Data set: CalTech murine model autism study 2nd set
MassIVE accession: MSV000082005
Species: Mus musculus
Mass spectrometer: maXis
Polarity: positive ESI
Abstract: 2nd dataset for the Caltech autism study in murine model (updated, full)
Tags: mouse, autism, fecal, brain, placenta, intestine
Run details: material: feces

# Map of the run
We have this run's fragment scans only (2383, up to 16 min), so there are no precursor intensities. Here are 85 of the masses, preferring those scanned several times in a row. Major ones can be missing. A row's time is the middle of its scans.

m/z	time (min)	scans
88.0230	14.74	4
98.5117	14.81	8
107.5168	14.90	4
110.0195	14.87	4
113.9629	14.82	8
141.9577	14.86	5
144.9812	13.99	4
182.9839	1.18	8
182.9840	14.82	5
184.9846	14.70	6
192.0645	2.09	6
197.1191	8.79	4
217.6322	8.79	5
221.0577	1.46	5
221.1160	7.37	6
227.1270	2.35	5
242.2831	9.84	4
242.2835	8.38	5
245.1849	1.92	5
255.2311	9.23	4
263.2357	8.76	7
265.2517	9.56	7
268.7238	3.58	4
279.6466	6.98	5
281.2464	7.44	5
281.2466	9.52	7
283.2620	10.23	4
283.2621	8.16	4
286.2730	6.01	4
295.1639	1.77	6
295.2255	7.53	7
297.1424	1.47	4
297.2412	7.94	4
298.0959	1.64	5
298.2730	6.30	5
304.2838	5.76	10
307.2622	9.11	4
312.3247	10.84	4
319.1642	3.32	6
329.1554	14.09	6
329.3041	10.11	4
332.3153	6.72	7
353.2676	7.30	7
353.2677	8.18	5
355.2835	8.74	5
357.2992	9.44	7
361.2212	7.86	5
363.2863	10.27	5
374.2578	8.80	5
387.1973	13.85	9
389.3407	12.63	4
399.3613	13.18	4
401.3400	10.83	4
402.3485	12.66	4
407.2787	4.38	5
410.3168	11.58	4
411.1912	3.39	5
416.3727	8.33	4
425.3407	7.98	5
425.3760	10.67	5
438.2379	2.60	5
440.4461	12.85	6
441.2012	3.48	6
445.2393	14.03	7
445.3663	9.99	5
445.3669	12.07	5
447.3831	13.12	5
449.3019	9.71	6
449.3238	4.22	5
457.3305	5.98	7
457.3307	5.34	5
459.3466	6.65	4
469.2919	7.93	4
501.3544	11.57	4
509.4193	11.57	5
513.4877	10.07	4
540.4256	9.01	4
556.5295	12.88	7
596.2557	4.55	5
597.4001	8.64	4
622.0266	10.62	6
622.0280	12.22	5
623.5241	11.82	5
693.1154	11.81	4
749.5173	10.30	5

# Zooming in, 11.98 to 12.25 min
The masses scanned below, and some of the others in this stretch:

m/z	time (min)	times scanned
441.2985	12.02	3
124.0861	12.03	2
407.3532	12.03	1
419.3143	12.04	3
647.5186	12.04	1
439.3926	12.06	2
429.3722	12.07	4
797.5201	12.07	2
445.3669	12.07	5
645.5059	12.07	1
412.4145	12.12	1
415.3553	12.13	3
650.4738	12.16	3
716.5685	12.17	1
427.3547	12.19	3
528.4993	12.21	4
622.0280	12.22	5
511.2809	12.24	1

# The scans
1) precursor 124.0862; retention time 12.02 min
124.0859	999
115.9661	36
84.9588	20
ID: Tentative composition C6H10N3+.

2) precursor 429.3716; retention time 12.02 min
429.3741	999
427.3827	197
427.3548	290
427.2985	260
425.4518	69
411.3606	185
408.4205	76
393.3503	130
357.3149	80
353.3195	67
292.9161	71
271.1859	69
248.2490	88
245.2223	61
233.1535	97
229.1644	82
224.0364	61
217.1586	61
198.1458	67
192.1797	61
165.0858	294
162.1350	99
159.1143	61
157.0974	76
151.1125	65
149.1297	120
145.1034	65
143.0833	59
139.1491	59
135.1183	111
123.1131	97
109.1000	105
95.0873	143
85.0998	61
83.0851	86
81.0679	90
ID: Precursor loses H2O to 411.3606, 2 H2O to 393.3503. Fragments with one fitting formula: 109.1000 C8H13+, 85.0998 C6H13+, 83.0851 C6H11+. Formula: undetermined. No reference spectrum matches.

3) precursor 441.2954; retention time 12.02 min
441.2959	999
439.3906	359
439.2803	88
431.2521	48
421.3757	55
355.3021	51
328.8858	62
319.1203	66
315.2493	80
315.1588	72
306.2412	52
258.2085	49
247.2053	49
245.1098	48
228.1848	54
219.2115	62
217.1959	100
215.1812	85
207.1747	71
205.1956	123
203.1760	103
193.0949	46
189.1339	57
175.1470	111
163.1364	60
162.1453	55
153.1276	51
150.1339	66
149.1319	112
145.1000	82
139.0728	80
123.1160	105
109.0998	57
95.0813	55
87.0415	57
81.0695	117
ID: Tentative composition C28H41O4+. This scan alone may not settle the call.

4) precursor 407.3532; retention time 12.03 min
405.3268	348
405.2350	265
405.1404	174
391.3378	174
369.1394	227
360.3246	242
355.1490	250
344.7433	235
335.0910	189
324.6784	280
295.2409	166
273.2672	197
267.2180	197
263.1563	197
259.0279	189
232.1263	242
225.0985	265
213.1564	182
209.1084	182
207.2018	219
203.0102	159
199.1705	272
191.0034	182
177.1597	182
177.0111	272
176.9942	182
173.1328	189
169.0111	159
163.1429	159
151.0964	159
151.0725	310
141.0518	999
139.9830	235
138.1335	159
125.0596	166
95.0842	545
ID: Fragments with one fitting formula: 173.1328 C13H17+, 163.1429 C7H19N2O2+, 125.0596 C7H9O2+. Formula: undetermined. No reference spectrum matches.

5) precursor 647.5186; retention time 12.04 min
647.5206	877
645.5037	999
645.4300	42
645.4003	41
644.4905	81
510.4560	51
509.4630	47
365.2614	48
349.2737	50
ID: Ranked ion formulas (unconfirmed): C35H71N2O8+ 0.11. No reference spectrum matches.

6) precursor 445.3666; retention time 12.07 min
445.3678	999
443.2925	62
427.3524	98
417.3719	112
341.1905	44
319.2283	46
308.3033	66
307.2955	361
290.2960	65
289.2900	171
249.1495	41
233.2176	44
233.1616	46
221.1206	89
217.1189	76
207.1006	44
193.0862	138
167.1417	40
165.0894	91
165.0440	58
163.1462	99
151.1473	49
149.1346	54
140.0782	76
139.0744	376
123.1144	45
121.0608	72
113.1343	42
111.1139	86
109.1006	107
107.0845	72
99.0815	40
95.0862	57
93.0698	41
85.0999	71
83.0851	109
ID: Likely formula C29H48O3 ([M+H]+, ion C29H49O3+).

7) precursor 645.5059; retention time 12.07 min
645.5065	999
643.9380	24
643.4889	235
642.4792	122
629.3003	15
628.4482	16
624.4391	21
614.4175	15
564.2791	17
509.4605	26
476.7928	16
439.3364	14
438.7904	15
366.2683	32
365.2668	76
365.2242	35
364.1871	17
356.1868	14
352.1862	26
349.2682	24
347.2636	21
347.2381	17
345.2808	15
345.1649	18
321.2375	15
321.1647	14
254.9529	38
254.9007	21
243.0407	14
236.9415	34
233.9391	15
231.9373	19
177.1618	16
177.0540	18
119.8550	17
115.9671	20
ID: Tentative composition C40H69O6+.

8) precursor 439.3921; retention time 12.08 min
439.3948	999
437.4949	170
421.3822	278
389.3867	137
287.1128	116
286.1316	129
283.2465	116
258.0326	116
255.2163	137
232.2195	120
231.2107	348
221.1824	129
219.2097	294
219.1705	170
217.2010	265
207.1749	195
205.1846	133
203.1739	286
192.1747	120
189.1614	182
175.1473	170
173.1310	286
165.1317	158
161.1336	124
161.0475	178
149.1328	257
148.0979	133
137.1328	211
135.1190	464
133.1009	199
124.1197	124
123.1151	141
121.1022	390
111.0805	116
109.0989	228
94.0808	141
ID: Precursor loses H2O to 421.3822. Fragments with one fitting formula: 173.1310 C13H17+, 137.1328 C10H17+, 133.1009 C10H13+, 111.0805 C7H11O+. Formula: undetermined. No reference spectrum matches.

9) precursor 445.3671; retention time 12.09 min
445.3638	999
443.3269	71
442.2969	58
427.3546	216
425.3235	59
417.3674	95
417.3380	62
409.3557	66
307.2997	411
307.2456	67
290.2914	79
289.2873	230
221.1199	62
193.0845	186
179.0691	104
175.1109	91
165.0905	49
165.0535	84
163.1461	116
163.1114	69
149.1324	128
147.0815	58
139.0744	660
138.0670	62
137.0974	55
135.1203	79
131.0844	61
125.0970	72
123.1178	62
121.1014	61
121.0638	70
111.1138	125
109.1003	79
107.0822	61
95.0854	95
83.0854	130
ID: Ion formula C29H49O3+; adduct and structure open.
Peak formulas, by exact mass:
445.3638: C29H49O3+ (precursor)
427.3546: C29H47O2+ (H2O lost)
307.2997: C21H39O+
289.2873: C21H37+
193.0845: C11H13O3+
179.0691: C10H11O3+
175.1109: C12H15O+
165.0905: C10H13O2+
165.0535: C9H9O3+
163.1114: C11H15O+
149.1324: C11H17+
139.0744: C8H11O2+
131.0844: C10H11+
121.1014: C9H13+
121.0638: C8H9O+
109.1003: C8H13+
95.0854: C7H11+
83.0854: C6H11+

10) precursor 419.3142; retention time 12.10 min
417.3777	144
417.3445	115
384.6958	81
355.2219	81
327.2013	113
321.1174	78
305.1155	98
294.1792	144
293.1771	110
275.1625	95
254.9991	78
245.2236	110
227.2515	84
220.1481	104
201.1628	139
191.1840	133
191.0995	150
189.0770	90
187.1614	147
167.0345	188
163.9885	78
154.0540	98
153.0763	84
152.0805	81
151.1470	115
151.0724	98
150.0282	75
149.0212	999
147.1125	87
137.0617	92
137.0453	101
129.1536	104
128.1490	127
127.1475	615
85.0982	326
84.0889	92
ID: Ion formula C26H43O4+; adduct and structure open. Some main peaks are unassigned, so the spectrum may be mixed.

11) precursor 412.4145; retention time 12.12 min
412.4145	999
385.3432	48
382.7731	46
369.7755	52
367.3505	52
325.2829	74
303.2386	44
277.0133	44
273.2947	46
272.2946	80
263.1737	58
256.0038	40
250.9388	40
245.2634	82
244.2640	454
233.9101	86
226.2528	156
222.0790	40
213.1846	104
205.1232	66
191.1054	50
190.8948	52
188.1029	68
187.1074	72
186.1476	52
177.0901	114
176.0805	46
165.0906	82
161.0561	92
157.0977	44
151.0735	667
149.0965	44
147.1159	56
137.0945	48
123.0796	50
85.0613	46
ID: Fragments with one fitting formula: 147.1159 C11H15+. Formula: undetermined. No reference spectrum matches.

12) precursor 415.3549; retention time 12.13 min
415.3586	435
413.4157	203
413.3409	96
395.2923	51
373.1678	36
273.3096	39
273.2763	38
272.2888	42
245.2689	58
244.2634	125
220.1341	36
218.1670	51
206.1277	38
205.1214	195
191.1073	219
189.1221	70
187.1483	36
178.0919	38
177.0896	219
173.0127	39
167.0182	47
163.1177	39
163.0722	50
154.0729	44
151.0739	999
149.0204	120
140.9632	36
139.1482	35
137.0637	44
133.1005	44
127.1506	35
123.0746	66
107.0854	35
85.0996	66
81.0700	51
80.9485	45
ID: Tentative composition C28H47O2+. Class: Prenol lipids.
Peak formulas, by exact mass:
415.3586: C28H47O2+ (precursor)
205.1214: C13H17O2+
177.0896: C11H13O2+
151.0739: C9H11O2+
133.1005: C10H13+
81.0700: C6H9+
Ranked candidates for C28H46O2 [M+H]+:
CC(=CCCC(C)CCCC1(C)CCc2cc(O)c(C)c(C)c2O1)CCCC(C)C, p=0.14
CC(C)=CCCC(C)CCCC(C)CCCC1(C)CCc2cc(O)c(C)c(C)c2O1, p=0.13
CC(=CCCC(C)CCCC1(C)CCc2c(C)c(O)cc(C)c2O1)CCCC(C)C, p=0.13
CC(=CCCC1(C)CCc2cc(O)c(C)c(C)c2O1)CCCC(C)CCCC(C)C, p=0.10
CC(C)=CCCC(C)CCCC(C)CCCC1(C)CCc2c(C)c(O)cc(C)c2O1, p=0.10
none of these, p=0.40

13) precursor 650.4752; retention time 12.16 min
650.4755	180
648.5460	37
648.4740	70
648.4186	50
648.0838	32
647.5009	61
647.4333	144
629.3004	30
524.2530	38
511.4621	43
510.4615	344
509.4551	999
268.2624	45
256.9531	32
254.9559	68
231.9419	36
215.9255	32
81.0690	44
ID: Lipid: PE 29:0 (C34H68NO8P, [M+H]+).
Peak formulas, by exact mass:
650.4755: C34H69NO8P+ (precursor)
509.4551: C32H61O4+
268.2624: C17H34NO+
81.0690: C6H9+

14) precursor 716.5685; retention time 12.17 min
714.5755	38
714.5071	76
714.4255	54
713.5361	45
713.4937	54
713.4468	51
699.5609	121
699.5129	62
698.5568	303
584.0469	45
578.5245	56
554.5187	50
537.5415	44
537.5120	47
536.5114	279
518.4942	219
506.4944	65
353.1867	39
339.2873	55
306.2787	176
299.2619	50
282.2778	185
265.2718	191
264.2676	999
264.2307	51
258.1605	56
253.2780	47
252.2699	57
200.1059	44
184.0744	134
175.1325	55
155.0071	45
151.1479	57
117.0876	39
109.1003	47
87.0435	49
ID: Tentatively the lipid HexCer 34:1;O3 (C40H77NO9, [M+H]+).
Peak formulas, by exact mass:
698.5568: C40H76NO8+ (H2O lost)
339.2873: C21H39O3+
306.2787: C20H36NO+
282.2778: C18H36NO+
264.2676: C18H34N+
264.2307: C17H30NO+
200.1059: C13H14NO+
175.1325: C9H19O3+
151.1479: C11H19+
109.1003: C8H13+
87.0435: C4H7O2+

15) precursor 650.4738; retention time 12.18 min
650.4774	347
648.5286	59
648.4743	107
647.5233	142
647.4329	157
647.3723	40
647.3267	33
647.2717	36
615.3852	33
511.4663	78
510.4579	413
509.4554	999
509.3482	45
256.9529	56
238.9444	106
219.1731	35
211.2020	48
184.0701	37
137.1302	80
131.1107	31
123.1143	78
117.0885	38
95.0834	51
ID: Fragments are those of a phosphatidylethanolamine. Mass fits PE 29:0, C34H68NO8P, as [M+H]+.
Peak formulas, by exact mass:
650.4774: C34H69NO8P+ (precursor)
511.4663: C32H63O4+
509.4554: C32H61O4+

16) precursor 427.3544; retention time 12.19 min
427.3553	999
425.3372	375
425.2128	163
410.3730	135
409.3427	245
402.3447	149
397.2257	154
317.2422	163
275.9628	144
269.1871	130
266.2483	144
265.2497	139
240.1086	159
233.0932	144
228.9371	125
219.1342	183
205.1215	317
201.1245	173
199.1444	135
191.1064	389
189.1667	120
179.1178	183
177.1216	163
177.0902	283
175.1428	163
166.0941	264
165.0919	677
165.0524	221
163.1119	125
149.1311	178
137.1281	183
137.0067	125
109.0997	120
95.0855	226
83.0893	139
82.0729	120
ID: Tentative composition C29H47O2+.

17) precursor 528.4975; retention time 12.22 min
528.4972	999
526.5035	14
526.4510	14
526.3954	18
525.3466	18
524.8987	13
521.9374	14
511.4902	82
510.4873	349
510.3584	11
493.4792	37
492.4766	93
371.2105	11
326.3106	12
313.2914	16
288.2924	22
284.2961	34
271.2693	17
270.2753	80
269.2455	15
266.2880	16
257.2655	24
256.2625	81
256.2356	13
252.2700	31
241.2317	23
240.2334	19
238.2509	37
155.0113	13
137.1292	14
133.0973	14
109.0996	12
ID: Likely formula C32H65NO4 ([M+H]+, ion C32H66NO4+). This scan alone may not settle the call.
Peak formulas, by exact mass:
528.4972: C32H66NO4+ (precursor)
510.4873: C32H64NO3+ (H2O lost)
492.4766: C32H62NO2+ (2 H2O lost)
269.2455: C17H33O2+
256.2625: C16H34NO+
238.2509: C16H32N+

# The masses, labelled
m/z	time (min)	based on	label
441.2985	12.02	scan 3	tentatively C28H41O4+
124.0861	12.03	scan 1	tentatively C6H10N3+
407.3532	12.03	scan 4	unlabelled
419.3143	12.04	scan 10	probably C26H43O4+ (the spectrum may be mixed)
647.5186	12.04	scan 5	unlabelled
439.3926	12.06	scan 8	unlabelled
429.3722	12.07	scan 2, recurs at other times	unlabelled (perhaps background, or a peak's tail)
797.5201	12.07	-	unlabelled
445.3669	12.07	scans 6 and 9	probably C29H48O3 [M+H]+
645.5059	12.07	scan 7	tentatively C40H69O6+
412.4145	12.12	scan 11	unlabelled
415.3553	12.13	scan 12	tentatively C28H47O2+
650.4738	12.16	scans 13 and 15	PE 29:0, C34H68NO8P [M+H]+
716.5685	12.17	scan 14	tentatively HexCer 34:1;O3, C40H77NO9 [M+H]+
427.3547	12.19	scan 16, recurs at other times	tentatively C29H47O2+ (perhaps background, or a peak's tail)
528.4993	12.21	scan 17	probably C32H65NO4 [M+H]+
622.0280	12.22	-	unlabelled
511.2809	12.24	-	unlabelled